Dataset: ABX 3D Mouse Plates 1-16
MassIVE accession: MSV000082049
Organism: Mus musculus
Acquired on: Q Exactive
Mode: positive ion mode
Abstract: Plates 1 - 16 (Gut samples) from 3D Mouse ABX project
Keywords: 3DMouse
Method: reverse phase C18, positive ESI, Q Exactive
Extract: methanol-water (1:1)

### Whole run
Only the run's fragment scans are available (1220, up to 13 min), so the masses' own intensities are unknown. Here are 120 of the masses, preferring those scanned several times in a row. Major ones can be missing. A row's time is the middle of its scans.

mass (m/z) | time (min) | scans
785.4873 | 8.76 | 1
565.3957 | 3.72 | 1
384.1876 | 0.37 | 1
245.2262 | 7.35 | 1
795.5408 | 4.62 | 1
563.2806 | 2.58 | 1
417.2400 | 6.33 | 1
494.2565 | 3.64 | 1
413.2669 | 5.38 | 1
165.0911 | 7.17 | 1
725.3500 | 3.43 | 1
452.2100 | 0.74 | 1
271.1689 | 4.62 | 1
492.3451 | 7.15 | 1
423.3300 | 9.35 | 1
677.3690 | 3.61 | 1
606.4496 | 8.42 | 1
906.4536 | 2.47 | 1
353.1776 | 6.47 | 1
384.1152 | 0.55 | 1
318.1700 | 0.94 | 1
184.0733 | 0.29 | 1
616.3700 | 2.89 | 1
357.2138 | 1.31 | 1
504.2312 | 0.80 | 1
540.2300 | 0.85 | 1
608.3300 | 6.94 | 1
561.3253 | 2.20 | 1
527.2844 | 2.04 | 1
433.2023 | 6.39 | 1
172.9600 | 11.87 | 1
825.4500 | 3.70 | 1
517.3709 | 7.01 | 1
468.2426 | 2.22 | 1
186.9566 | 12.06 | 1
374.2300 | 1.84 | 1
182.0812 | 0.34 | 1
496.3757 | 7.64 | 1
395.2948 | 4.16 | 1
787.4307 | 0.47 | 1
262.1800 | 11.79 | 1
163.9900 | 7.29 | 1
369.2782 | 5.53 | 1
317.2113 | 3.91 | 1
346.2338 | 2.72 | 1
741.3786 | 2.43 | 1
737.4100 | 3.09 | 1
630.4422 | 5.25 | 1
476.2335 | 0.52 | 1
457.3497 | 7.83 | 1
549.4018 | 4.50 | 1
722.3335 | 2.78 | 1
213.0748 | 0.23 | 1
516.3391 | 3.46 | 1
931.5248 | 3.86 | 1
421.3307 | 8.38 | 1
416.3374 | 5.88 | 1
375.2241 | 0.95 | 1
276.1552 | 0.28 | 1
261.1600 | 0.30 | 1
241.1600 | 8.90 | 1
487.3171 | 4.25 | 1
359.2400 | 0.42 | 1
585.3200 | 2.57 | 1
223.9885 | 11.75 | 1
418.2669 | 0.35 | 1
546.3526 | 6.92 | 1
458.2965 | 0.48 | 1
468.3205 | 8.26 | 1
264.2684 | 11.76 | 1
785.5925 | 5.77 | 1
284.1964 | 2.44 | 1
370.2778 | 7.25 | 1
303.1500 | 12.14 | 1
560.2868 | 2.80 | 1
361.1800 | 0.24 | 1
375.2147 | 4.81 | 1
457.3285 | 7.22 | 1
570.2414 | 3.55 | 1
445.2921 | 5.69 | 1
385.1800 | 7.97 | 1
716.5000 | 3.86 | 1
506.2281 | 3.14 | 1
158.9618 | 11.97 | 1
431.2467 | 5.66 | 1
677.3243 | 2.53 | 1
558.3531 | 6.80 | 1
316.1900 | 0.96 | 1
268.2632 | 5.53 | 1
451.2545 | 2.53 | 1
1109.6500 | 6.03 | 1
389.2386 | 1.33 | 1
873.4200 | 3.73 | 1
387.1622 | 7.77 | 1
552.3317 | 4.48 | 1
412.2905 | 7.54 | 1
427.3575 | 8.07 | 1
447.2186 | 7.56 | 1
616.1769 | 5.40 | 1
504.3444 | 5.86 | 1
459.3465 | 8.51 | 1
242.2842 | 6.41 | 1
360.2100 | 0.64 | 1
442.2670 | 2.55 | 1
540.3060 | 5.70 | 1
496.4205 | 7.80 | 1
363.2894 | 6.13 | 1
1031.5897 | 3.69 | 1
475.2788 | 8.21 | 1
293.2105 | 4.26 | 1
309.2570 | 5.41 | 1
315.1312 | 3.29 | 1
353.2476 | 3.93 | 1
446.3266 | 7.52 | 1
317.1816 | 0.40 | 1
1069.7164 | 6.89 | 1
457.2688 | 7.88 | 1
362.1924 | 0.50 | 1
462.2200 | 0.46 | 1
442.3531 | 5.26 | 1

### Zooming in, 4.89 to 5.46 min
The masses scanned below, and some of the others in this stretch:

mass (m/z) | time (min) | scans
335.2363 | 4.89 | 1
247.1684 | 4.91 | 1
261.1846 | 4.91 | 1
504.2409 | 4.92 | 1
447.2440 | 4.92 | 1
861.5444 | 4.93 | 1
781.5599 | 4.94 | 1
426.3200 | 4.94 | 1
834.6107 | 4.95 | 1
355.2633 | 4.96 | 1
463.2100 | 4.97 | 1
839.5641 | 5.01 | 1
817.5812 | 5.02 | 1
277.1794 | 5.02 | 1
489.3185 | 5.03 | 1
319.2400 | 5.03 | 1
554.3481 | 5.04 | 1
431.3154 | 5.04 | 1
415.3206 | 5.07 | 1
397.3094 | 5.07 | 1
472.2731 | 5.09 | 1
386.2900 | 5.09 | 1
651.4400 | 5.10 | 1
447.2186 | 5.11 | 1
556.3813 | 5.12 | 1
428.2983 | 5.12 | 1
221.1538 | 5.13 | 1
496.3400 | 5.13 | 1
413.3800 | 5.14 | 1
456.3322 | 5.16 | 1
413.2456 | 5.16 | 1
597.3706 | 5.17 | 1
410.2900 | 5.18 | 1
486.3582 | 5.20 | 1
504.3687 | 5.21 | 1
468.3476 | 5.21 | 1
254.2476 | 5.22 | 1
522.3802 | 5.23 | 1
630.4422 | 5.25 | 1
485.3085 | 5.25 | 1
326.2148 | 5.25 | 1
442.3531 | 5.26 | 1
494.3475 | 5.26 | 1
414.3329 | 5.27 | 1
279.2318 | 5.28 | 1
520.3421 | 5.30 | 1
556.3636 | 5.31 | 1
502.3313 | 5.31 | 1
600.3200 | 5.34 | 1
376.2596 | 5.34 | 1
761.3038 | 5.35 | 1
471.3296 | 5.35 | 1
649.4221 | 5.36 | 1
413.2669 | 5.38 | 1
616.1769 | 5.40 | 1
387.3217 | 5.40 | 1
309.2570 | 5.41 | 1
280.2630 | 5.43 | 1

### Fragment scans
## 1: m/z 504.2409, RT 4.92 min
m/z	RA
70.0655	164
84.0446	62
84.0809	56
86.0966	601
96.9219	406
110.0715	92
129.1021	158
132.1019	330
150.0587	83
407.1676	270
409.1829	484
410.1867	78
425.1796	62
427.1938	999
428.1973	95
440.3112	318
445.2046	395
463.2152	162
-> Fragments with one fitting formula: 132.1019 C6H14NO2+, 110.0715 C5H8N3+, 86.0966 C5H12N+, 84.0809 C5H10N+, 84.0446 C4H6NO+, 70.0655 C4H8N+. Often a marker: 86.0966 (leucine or isoleucine immonium), 70.0655 (proline immonium); isomers are possible.

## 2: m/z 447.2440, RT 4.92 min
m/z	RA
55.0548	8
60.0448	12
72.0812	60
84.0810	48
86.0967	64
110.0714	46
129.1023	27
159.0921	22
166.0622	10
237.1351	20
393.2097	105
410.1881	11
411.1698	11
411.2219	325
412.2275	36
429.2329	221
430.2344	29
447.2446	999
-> Ion formula probably C28H32FN2O2+. This scan alone may not settle the call. (p = 0.83).
Peaks:
- m/z 72.0812 C4H10N+
- m/z 84.0810 C5H10N+
- m/z 86.0967 C5H12N+
- m/z 429.2329 C28H30FN2O+ loss of H2O
- m/z 447.2446 C28H32FN2O2+ (precursor)

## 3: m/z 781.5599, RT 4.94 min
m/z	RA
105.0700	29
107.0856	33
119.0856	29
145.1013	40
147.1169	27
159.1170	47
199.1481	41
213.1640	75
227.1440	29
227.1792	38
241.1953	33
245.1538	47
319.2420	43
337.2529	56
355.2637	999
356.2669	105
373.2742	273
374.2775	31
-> The ion is C48H77O8+. (p = 1.00).
Peaks:
- m/z 159.1170 C12H15+
- m/z 199.1481 C15H19+
- m/z 213.1640 C16H21+
- m/z 245.1538 C16H21O2+
- m/z 319.2420 C24H31+
- m/z 337.2529 C24H33O+
- m/z 355.2637 C24H35O2+
- m/z 373.2742 C24H37O3+

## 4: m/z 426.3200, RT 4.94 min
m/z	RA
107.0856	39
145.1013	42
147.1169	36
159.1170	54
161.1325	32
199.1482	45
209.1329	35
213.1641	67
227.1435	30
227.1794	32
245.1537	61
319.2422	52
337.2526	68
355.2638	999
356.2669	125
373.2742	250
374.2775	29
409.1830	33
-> [M+NH4]+ of cholic acid (C24H40O5); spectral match. CC(CCC(=O)O)C1CCC2C3C(O)CC4CC(O)CCC4(C)C3CC(O)C12C.
Peaks:
- m/z 107.0856 C8H11+
- m/z 145.1013 C11H13+
- m/z 147.1169 C11H15+
- m/z 159.1170 C12H15+
- m/z 161.1325 C12H17+
- m/z 199.1482 C15H19+
- m/z 209.1329 C16H17+
- m/z 213.1641 C16H21+
- m/z 227.1435 C16H19O+
- m/z 227.1794 C17H23+
- m/z 337.2526 C24H33O+
- m/z 355.2638 C24H35O2+
- m/z 373.2742 C24H37O3+ loss of 2 H2O + NH3

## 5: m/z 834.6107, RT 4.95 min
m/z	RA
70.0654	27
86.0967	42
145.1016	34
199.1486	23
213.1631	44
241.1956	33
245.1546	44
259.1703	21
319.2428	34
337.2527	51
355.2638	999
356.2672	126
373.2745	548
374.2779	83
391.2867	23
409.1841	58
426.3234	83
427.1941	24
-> The ion is C48H84NO10+. (p = 0.95).
Peaks:
- m/z 213.1631 C16H21+
- m/z 245.1546 C16H21O2+
- m/z 337.2527 C24H33O+
- m/z 355.2638 C24H35O2+
- m/z 373.2745 C24H37O3+
- m/z 426.3234 C24H44NO5+

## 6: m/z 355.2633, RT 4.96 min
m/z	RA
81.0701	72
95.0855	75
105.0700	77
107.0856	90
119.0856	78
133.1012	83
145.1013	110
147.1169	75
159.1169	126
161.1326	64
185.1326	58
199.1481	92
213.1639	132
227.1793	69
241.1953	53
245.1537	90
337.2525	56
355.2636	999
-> The ion is C24H35O2+. (p = 1.00).
Peaks:
- m/z 81.0701 C6H9+
- m/z 95.0855 C7H11+
- m/z 105.0700 C8H9+
- m/z 107.0856 C8H11+
- m/z 119.0856 C9H11+
- m/z 133.1012 C10H13+
- m/z 145.1013 C11H13+
- m/z 147.1169 C11H15+
- m/z 159.1169 C12H15+
- m/z 161.1326 C12H17+
- m/z 185.1326 C14H17+
- m/z 199.1481 C15H19+
- m/z 213.1639 C16H21+
- m/z 227.1793 C17H23+
- m/z 241.1953 C18H25+
- m/z 245.1537 C16H21O2+
- m/z 337.2525 C24H33O+ loss of H2O
- m/z 355.2636 C24H35O2+ (precursor)

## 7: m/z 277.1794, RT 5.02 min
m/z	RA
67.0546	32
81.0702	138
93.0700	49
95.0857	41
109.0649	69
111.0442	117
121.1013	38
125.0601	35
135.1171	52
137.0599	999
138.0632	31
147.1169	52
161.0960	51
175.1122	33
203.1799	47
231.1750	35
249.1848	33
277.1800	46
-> The ion is C17H25O3+. (p = 1.00).
Peaks:
- m/z 81.0702 C6H9+
- m/z 93.0700 C7H9+
- m/z 95.0857 C7H11+
- m/z 109.0649 C7H9O+
- m/z 111.0442 C6H7O2+
- m/z 135.1171 C10H15+
- m/z 137.0599 C8H9O2+
- m/z 147.1169 C11H15+
- m/z 161.0960 C11H13O+
- m/z 203.1799 C15H23+ loss of C2H2O3
- m/z 277.1800 C17H25O3+ (precursor)

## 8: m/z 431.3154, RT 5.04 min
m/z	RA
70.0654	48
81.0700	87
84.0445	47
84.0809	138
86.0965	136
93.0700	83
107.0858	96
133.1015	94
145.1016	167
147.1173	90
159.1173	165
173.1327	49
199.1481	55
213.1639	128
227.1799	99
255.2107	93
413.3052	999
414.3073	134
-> The ion is best explained as C27H43O4+.
Peaks:
- m/z 81.0700 C6H9+
- m/z 93.0700 C7H9+
- m/z 107.0858 C8H11+
- m/z 133.1015 C10H13+
- m/z 145.1016 C11H13+
- m/z 147.1173 C11H15+
- m/z 159.1173 C12H15+
- m/z 173.1327 C13H17+
- m/z 199.1481 C15H19+
- m/z 213.1639 C16H21+
- m/z 227.1799 C17H23+
- m/z 255.2107 C19H27+
- m/z 413.3052 C27H41O3+ loss of H2O

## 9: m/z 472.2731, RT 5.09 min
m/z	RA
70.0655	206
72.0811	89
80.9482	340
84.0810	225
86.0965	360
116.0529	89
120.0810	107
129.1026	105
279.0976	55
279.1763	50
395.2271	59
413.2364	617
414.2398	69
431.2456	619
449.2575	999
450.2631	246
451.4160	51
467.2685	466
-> Fragments with one fitting formula: 120.0810 C8H10N+, 86.0965 C5H12N+, 84.0810 C5H10N+, 72.0811 C4H10N+, 70.0655 C4H8N+. Often a marker: 86.0965 (leucine or isoleucine immonium), 84.0810 (lysine or pipecolate immonium), 70.0655 (proline immonium); isomers are possible.

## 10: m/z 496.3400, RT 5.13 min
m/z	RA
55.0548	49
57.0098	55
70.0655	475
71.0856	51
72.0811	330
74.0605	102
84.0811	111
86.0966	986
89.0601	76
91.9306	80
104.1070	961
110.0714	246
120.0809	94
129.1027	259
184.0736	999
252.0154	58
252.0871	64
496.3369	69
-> Fragments are those of a lysophosphatidylcholine. Mass fits LPC 16:0, C24H50NO7P, as [M+H]+.
Peaks:
- m/z 55.0548 C4H7+
- m/z 70.0655 C4H8N+
- m/z 71.0856 C5H11+
- m/z 72.0811 C4H10N+
- m/z 74.0605 C3H8NO+
- m/z 84.0811 C5H10N+
- m/z 86.0966 C5H12N+
- m/z 104.1070 C5H14NO+
- m/z 120.0809 C8H10N+
- m/z 184.0736 C5H15NO4P+
- m/z 496.3369 C24H51NO7P+ (precursor)

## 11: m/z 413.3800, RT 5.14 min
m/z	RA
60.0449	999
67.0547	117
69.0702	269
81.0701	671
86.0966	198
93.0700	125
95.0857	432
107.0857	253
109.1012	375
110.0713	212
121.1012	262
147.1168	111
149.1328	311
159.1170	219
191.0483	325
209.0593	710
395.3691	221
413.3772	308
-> Mass differences fit H2O to 395.3691. Fragments with one fitting formula: 159.1170 C12H15+, 149.1328 C11H17+, 147.1168 C11H15+, 121.1012 C9H13+, 110.0713 C5H8N3+, 109.1012 C8H13+, 107.0857 C8H11+, 95.0857 C7H11+, 93.0700 C7H9+, 86.0966 C5H12N+, 81.0701 C6H9+, 69.0702 C5H9+, 67.0547 C5H7+, 60.0449 C2H6NO+. Often a marker: 110.0713 (histidine immonium), 86.0966 (leucine or isoleucine immonium); isomers are possible.

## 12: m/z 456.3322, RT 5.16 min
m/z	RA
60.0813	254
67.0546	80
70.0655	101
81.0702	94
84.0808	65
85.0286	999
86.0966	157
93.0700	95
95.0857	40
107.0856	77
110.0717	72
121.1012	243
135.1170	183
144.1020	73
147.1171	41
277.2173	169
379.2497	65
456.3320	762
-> [M+H]+ of CAR 18:2;O2, C25H45NO6 (rule-based lipid annotation).
Peaks:
- m/z 60.0813 C3H10N+
- m/z 67.0546 C5H7+
- m/z 70.0655 C4H8N+
- m/z 81.0702 C6H9+
- m/z 84.0808 C5H10N+
- m/z 85.0286 C4H5O2+
- m/z 86.0966 C5H12N+
- m/z 93.0700 C7H9+
- m/z 95.0857 C7H11+
- m/z 107.0856 C8H11+
- m/z 121.1012 C9H13+
- m/z 135.1170 C10H15+
- m/z 144.1020 C7H14NO2+
- m/z 147.1171 C11H15+
- m/z 277.2173 C18H29O2+
- m/z 379.2497 C22H35O5+
- m/z 456.3320 C25H46NO6+ (precursor)

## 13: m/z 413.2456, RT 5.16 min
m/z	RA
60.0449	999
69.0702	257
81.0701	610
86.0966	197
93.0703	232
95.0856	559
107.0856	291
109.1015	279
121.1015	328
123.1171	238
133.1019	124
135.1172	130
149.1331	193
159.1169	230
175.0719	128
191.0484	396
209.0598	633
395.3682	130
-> Likely formula C21H36N2O4S ([M+H]+, ion C21H37N2O4S+). (p = 0.90).
Candidates for C21H36N2O4S [M+H]+, with the chance of each:
- CC(C)=CCCC(C)=CCCC(C)=CCSCC(NC(=O)C(N)CO)C(=O)O (in silico), p=0.21
- other, p=0.79
Peaks:
- m/z 60.0449 C2H6NO+
- m/z 69.0702 C5H9+
- m/z 81.0701 C6H9+
- m/z 86.0966 C5H12N+
- m/z 93.0703 C7H9+
- m/z 95.0856 C7H11+
- m/z 107.0856 C8H11+
- m/z 109.1015 C8H13+
- m/z 121.1015 C9H13+
- m/z 123.1171 C9H15+
- m/z 133.1019 C10H13+
- m/z 135.1172 C10H15+
- m/z 149.1331 C11H17+
- m/z 159.1169 C12H15+
- m/z 175.0719 C6H11N2O4+

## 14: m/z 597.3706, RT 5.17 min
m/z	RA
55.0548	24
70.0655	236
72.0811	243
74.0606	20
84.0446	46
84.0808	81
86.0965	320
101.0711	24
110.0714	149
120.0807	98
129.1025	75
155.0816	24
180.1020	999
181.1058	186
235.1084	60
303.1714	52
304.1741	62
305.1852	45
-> Fragments with one fitting formula: 120.0807 C8H10N+, 110.0714 C5H8N3+, 86.0965 C5H12N+, 84.0808 C5H10N+, 72.0811 C4H10N+, 70.0655 C4H8N+. Often a marker: 86.0965 (leucine or isoleucine immonium), 70.0655 (proline immonium); isomers are possible.

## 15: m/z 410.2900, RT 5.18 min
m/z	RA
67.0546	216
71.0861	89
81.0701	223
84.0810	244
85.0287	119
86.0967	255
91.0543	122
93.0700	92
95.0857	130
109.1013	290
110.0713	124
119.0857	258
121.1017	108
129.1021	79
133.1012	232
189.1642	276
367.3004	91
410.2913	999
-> acylcarnitine; CAR 16:3;O; C23H39NO5; [M+H]+.
Peaks:
- m/z 67.0546 C5H7+
- m/z 71.0861 C5H11+
- m/z 81.0701 C6H9+
- m/z 84.0810 C5H10N+
- m/z 85.0287 C4H5O2+
- m/z 86.0967 C5H12N+
- m/z 91.0543 C7H7+
- m/z 93.0700 C7H9+
- m/z 95.0857 C7H11+
- m/z 109.1013 C8H13+
- m/z 119.0857 C9H11+
- m/z 121.1017 C9H13+
- m/z 133.1012 C10H13+
- m/z 189.1642 C14H21+
- m/z 410.2913 C23H40NO5+ (precursor)

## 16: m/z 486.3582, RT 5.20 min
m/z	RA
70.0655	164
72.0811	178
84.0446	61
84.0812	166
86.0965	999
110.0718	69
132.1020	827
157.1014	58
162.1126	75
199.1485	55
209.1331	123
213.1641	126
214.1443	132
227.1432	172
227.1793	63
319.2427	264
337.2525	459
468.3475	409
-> The ion is C30H48NO4+. (p = 1.00). Likely class: Steroids and steroid derivatives.
Peaks:
- m/z 70.0655 C4H8N+
- m/z 72.0811 C4H10N+
- m/z 84.0446 C4H6NO+
- m/z 84.0812 C5H10N+
- m/z 86.0965 C5H12N+
- m/z 132.1020 C6H14NO2+
- m/z 157.1014 C12H13+
- m/z 162.1126 C7H16NO3+
- m/z 199.1485 C15H19+
- m/z 209.1331 C16H17+
- m/z 213.1641 C16H21+
- m/z 214.1443 C11H20NO3+
- m/z 227.1432 C16H19O+
- m/z 227.1793 C17H23+
- m/z 337.2525 C24H33O+
- m/z 468.3475 C30H46NO3+ loss of H2O

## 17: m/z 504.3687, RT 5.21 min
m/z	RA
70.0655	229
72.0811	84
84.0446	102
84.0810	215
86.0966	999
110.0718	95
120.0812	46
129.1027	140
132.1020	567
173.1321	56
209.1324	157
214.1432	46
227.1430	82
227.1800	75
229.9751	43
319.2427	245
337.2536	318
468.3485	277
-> The ion is C30H50NO5+. (p = 1.00).
Peaks:
- m/z 70.0655 C4H8N+
- m/z 72.0811 C4H10N+
- m/z 84.0446 C4H6NO+
- m/z 84.0810 C5H10N+
- m/z 86.0966 C5H12N+
- m/z 120.0812 C8H10N+
- m/z 132.1020 C6H14NO2+
- m/z 173.1321 C13H17+
- m/z 209.1324 C16H17+
- m/z 214.1432 C11H20NO3+
- m/z 227.1430 C16H19O+
- m/z 227.1800 C17H23+
- m/z 468.3485 C30H46NO3+ loss of 2 H2O

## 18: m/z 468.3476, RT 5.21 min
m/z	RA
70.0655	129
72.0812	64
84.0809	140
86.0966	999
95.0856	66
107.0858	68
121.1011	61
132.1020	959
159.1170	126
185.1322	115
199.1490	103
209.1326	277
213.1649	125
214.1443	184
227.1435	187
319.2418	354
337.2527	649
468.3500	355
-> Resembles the [M+H-2H2O]+ spectrum of Ile-DCA (CCC(C)C(NC(=O)CCC(C)C1CCC2C3CCC4CC(O)CCC4(C)C3CC(O)C12C)C(=O)O, m/z 470.3629); the precursor differs by -H2. That gives C30H46NO3+. Treat the relationship as a lead only.
Peaks:
- m/z 84.0809 C5H10N+
- m/z 86.0966 C5H12N+
- m/z 95.0856 C7H11+
- m/z 107.0858 C8H11+
- m/z 121.1011 C9H13+
- m/z 132.1020 C6H14NO2+
- m/z 159.1170 C12H15+
- m/z 185.1322 C14H17+
- m/z 199.1490 C15H19+
- m/z 209.1326 C16H17+
- m/z 213.1649 C16H21+
- m/z 214.1443 C11H20NO3+
- m/z 227.1435 C16H19O+
- m/z 319.2418 C24H31+
- m/z 337.2527 C24H33O+
- m/z 468.3500 C30H46NO3+ (precursor)

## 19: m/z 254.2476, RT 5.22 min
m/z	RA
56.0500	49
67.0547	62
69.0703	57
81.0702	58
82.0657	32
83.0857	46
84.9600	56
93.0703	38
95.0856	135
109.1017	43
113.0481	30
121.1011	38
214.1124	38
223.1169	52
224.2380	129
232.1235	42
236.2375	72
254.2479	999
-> The ion is C16H32NO+. (p = 1.00).
Peaks:
- m/z 56.0500 C3H6N+
- m/z 67.0547 C5H7+
- m/z 69.0703 C5H9+
- m/z 81.0702 C6H9+
- m/z 82.0657 C5H8N+
- m/z 83.0857 C6H11+
- m/z 93.0703 C7H9+
- m/z 95.0856 C7H11+
- m/z 109.1017 C8H13+
- m/z 121.1011 C9H13+
- m/z 224.2380 C15H30N+ loss of CH2O
- m/z 236.2375 C16H30N+ loss of H2O
- m/z 254.2479 C16H32NO+ (precursor)

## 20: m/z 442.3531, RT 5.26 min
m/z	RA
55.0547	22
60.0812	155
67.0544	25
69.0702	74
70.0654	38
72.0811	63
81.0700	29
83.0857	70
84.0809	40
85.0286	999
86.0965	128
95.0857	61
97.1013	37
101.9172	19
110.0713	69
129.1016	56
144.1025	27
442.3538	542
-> acylcarnitine; CAR 18:1;O; C25H47NO5; [M+H]+.
Peaks:
- m/z 60.0812 C3H10N+
- m/z 69.0702 C5H9+
- m/z 72.0811 C4H10N+
- m/z 83.0857 C6H11+
- m/z 84.0809 C5H10N+
- m/z 85.0286 C4H5O2+
- m/z 86.0965 C5H12N+
- m/z 95.0857 C7H11+
- m/z 442.3538 C25H48NO5+ (precursor)

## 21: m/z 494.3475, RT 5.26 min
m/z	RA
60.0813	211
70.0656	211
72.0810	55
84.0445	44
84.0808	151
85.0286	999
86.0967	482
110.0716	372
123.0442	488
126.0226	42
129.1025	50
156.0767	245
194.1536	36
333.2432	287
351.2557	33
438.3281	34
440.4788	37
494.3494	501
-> Level 3: CAR 21:4;O2 | C28H47NO6 | [M+H]+.
Peaks:
- m/z 60.0813 C3H10N+
- m/z 70.0656 C4H8N+
- m/z 72.0810 C4H10N+
- m/z 84.0445 C4H6NO+
- m/z 84.0808 C5H10N+
- m/z 85.0286 C4H5O2+
- m/z 86.0967 C5H12N+
- m/z 123.0442 C7H7O2+
- m/z 333.2432 C21H33O3+
- m/z 494.3494 C28H48NO6+ (precursor)

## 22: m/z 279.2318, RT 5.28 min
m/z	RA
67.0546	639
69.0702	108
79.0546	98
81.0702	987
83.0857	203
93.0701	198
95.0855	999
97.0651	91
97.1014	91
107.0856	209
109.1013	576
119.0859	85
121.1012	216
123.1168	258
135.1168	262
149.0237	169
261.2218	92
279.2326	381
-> The ion is C18H31O2+. (p = 1.00).
Peaks:
- m/z 67.0546 C5H7+
- m/z 69.0702 C5H9+
- m/z 79.0546 C6H7+
- m/z 81.0702 C6H9+
- m/z 83.0857 C6H11+
- m/z 93.0701 C7H9+
- m/z 95.0855 C7H11+
- m/z 97.0651 C6H9O+
- m/z 97.1014 C7H13+
- m/z 107.0856 C8H11+
- m/z 109.1013 C8H13+
- m/z 119.0859 C9H11+
- m/z 121.1012 C9H13+
- m/z 123.1168 C9H15+
- m/z 135.1168 C10H15+
- m/z 261.2218 C18H29O+ loss of H2O
- m/z 279.2326 C18H31O2+ (precursor)

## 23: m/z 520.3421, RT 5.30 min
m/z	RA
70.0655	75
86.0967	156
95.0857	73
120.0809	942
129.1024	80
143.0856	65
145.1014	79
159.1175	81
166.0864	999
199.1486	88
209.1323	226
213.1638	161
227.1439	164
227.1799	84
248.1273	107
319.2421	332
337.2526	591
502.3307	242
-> The ion is C33H46NO4+. (p = 1.00). Likely class: Steroids and steroid derivatives.
Peaks:
- m/z 70.0655 C4H8N+
- m/z 86.0967 C5H12N+
- m/z 95.0857 C7H11+
- m/z 120.0809 C8H10N+
- m/z 143.0856 C11H11+
- m/z 145.1014 C11H13+
- m/z 159.1175 C12H15+
- m/z 166.0864 C9H12NO2+
- m/z 199.1486 C15H19+
- m/z 209.1323 C16H17+
- m/z 213.1638 C16H21+
- m/z 227.1439 C16H19O+
- m/z 227.1799 C17H23+
- m/z 319.2421 C24H31+
- m/z 337.2526 C24H33O+
- m/z 502.3307 C33H44NO3+ loss of H2O

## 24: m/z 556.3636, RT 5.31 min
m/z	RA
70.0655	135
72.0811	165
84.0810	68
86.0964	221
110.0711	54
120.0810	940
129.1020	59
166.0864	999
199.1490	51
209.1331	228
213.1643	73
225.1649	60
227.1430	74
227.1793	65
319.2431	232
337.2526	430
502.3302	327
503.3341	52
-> Level 3: C33H49NO6 | [M+H]+ | Phe-CA or isomer | CC(CCC(=O)NC(Cc1ccccc1)C(=O)O)C1CCC2C3C(O)CC4CC(O)CCC4(C)C3CC(O)C12C Ambiguous: Phe-gMCA (CC(CCC(=O)NC(Cc1ccccc1)C(=O)O)C1CCC2C3C(O)C(O)C4CC(O)CCC4(C)C3CCC12C) fits too.
Peaks:
- m/z 120.0810 C8H10N+
- m/z 166.0864 C9H12NO2+
- m/z 199.1490 C15H19+
- m/z 209.1331 C16H17+
- m/z 213.1643 C16H21+
- m/z 225.1649 C17H21+
- m/z 227.1430 C16H19O+
- m/z 227.1793 C17H23+
- m/z 319.2431 C24H31+
- m/z 337.2526 C24H33O+
- m/z 502.3302 C30H46O6+•

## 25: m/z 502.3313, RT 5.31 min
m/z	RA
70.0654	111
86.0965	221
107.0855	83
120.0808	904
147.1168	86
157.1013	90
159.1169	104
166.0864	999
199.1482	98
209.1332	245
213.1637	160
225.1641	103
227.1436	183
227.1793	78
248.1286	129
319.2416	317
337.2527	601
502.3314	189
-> Level 3: related to the [M+H-2H2O]+ ion of Phenylalanine conjugated chenodeoxycholic acid, CC(CCC(=O)NC(Cc1ccccc1)C(=O)O)C1CCC2C3C(O)CC4CC(O)CCC4(C)C3CCC12C, with -H2 (-2.0157 Da). That gives C33H44NO3+. The link is tentative.
Peaks:
- m/z 107.0855 C8H11+
- m/z 120.0808 C8H10N+
- m/z 147.1168 C11H15+
- m/z 157.1013 C12H13+
- m/z 159.1169 C12H15+
- m/z 166.0864 C9H12NO2+
- m/z 199.1482 C15H19+
- m/z 209.1332 C16H17+
- m/z 213.1637 C16H21+
- m/z 225.1641 C17H21+
- m/z 227.1436 C16H19O+
- m/z 227.1793 C17H23+
- m/z 248.1286 C14H18NO3+
- m/z 319.2416 C24H31+
- m/z 337.2527 C24H33O+
- m/z 502.3314 C33H44NO3+ (precursor)

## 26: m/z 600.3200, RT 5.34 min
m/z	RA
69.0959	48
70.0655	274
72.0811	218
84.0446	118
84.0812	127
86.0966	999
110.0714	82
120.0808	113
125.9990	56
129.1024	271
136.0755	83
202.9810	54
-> Fragments with one fitting formula: 136.0755 C8H10NO+, 120.0808 C8H10N+, 110.0714 C5H8N3+, 86.0966 C5H12N+, 84.0812 C5H10N+, 84.0446 C4H6NO+, 72.0811 C4H10N+, 70.0655 C4H8N+. Often a marker: 86.0966 (leucine or isoleucine immonium), 70.0655 (proline immonium); isomers are possible.

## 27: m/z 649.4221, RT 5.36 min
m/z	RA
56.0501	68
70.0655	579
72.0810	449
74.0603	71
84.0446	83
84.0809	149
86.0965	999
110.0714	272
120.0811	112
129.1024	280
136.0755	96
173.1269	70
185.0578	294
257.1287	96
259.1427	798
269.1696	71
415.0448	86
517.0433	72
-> Fragments with one fitting formula: 136.0755 C8H10NO+, 120.0811 C8H10N+, 110.0714 C5H8N3+, 86.0965 C5H12N+, 84.0809 C5H10N+, 84.0446 C4H6NO+, 74.0603 C3H8NO+, 72.0810 C4H10N+, 70.0655 C4H8N+, 56.0501 C3H6N+. Often a marker: 110.0714 (histidine immonium), 86.0965 (leucine or isoleucine immonium), 70.0655 (proline immonium); isomers are possible.

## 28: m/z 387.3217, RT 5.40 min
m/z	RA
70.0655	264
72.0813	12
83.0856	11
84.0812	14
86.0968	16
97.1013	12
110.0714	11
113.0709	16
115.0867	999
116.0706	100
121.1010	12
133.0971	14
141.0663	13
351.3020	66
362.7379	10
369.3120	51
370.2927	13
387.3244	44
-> Level 3: C21H42N2O4 | [M+H]+ | 3-hydroxyhexadecanoyl ornithine or isomer | CCCCCCCCCCCCCC(O)CC(=O)NC(CCCN)C(=O)O The spectrum does not separate it from (3-hydroxypentadecanoyl)lysine.
Peaks:
- m/z 70.0655 C4H8N+
- m/z 83.0856 C6H11+
- m/z 97.1013 C7H13+
- m/z 113.0709 C5H9N2O+
- m/z 115.0867 C5H11N2O+
- m/z 116.0706 C5H10NO2+
- m/z 133.0971 C5H13N2O2+
- m/z 351.3020 C21H39N2O2+ loss of 2 H2O
- m/z 369.3120 C21H41N2O3+ loss of H2O
- m/z 387.3244 C21H43N2O4+ (precursor)

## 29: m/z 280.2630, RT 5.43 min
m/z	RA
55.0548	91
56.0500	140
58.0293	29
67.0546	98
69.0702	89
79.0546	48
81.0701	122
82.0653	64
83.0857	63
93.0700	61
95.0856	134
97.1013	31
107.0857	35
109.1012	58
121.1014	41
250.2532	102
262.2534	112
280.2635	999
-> The ion is C18H34NO+. (p = 0.99).
Peaks:
- m/z 55.0548 C4H7+
- m/z 56.0500 C3H6N+
- m/z 58.0293 C2H4NO+
- m/z 67.0546 C5H7+
- m/z 69.0702 C5H9+
- m/z 79.0546 C6H7+
- m/z 81.0701 C6H9+
- m/z 82.0653 C5H8N+
- m/z 83.0857 C6H11+
- m/z 93.0700 C7H9+
- m/z 95.0856 C7H11+
- m/z 97.1013 C7H13+
- m/z 107.0857 C8H11+
- m/z 109.1012 C8H13+
- m/z 121.1014 C9H13+
- m/z 250.2532 C17H32N+ loss of CH2O
- m/z 262.2534 C18H32N+ loss of H2O
- m/z 280.2635 C18H34NO+ (precursor)

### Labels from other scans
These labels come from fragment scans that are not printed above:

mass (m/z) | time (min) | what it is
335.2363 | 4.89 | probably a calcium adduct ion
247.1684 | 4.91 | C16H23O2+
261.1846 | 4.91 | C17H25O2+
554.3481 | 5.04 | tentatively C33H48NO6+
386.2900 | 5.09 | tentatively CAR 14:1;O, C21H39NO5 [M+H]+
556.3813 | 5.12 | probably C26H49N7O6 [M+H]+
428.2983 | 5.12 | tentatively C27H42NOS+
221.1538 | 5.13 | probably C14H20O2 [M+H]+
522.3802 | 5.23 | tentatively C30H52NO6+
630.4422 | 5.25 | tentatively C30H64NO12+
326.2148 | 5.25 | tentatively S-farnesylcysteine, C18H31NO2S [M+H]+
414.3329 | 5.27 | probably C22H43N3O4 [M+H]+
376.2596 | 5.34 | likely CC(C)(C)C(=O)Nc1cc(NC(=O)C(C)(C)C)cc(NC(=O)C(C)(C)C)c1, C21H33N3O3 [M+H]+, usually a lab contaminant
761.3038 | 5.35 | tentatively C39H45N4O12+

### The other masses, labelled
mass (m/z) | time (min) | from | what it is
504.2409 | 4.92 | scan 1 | unassigned
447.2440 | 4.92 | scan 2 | tentatively C28H32FN2O2+
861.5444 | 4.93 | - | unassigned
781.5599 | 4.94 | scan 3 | C48H77O8+
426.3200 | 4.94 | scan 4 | putatively cholic acid, C24H40O5 [M+NH4]+
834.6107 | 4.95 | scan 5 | C48H84NO10+
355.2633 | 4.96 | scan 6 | C24H35O2+
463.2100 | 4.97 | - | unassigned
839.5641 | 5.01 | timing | probably [2M+Na]+ of the molecule that gives 426.3200 (putatively cholic acid)
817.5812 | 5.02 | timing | probably [2M+H]+ of the molecule that gives 426.3200 (putatively cholic acid)
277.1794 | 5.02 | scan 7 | C17H25O3+
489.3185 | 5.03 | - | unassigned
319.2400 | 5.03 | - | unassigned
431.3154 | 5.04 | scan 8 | C27H43O4+
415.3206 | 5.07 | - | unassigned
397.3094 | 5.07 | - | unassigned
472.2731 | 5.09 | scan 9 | unassigned
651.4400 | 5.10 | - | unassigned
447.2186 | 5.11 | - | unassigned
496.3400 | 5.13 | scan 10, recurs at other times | LPC 16:0, C24H50NO7P [M+H]+ (perhaps background, or a peak's tail)
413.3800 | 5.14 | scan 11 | unassigned
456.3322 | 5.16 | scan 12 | CAR 18:2;O2, C25H45NO6 [M+H]+
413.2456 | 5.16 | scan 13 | probably C21H36N2O4S [M+H]+
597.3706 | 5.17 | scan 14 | unassigned
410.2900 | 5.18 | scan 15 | CAR 16:3;O, C23H39NO5 [M+H]+
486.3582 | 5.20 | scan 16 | C30H48NO4+
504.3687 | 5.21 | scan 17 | C30H50NO5+
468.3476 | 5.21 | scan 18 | C30H46NO3+
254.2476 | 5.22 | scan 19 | C16H32NO+
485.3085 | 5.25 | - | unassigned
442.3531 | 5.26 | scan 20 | CAR 18:1;O, C25H47NO5 [M+H]+
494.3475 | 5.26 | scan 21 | CAR 21:4;O2, C28H47NO6 [M+H]+
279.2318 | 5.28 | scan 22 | C18H31O2+
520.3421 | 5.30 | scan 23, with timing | probably [M+H-2H2O]+ of the molecule that gives 556.3636 (tentatively Phe-CA or an isomer)
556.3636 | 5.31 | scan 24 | tentatively Phe-CA or an isomer, C33H49NO6 [M+H]+
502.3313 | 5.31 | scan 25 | C33H44NO3+
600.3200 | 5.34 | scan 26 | unassigned
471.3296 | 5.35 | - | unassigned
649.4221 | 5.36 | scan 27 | unassigned
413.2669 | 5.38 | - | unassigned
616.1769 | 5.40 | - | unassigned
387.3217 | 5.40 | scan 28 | tentatively 3-hydroxyhexadecanoyl ornithine or an isomer, C21H42N2O4 [M+H]+
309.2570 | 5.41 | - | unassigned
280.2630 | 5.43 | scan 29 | C18H34NO+

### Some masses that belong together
- At 4.94 min, 3 masses probably come from one molecule, putatively cholic acid (C24H40O5): 426.3200 [M+NH4]+, 817.5812 [2M+H]+ and 839.5641 [2M+Na]+.
- At 5.31 min, 2 masses probably come from one molecule, tentatively Phe-CA or an isomer (C33H49NO6): 556.3636 [M+H]+ and 520.3421 [M+H-2H2O]+.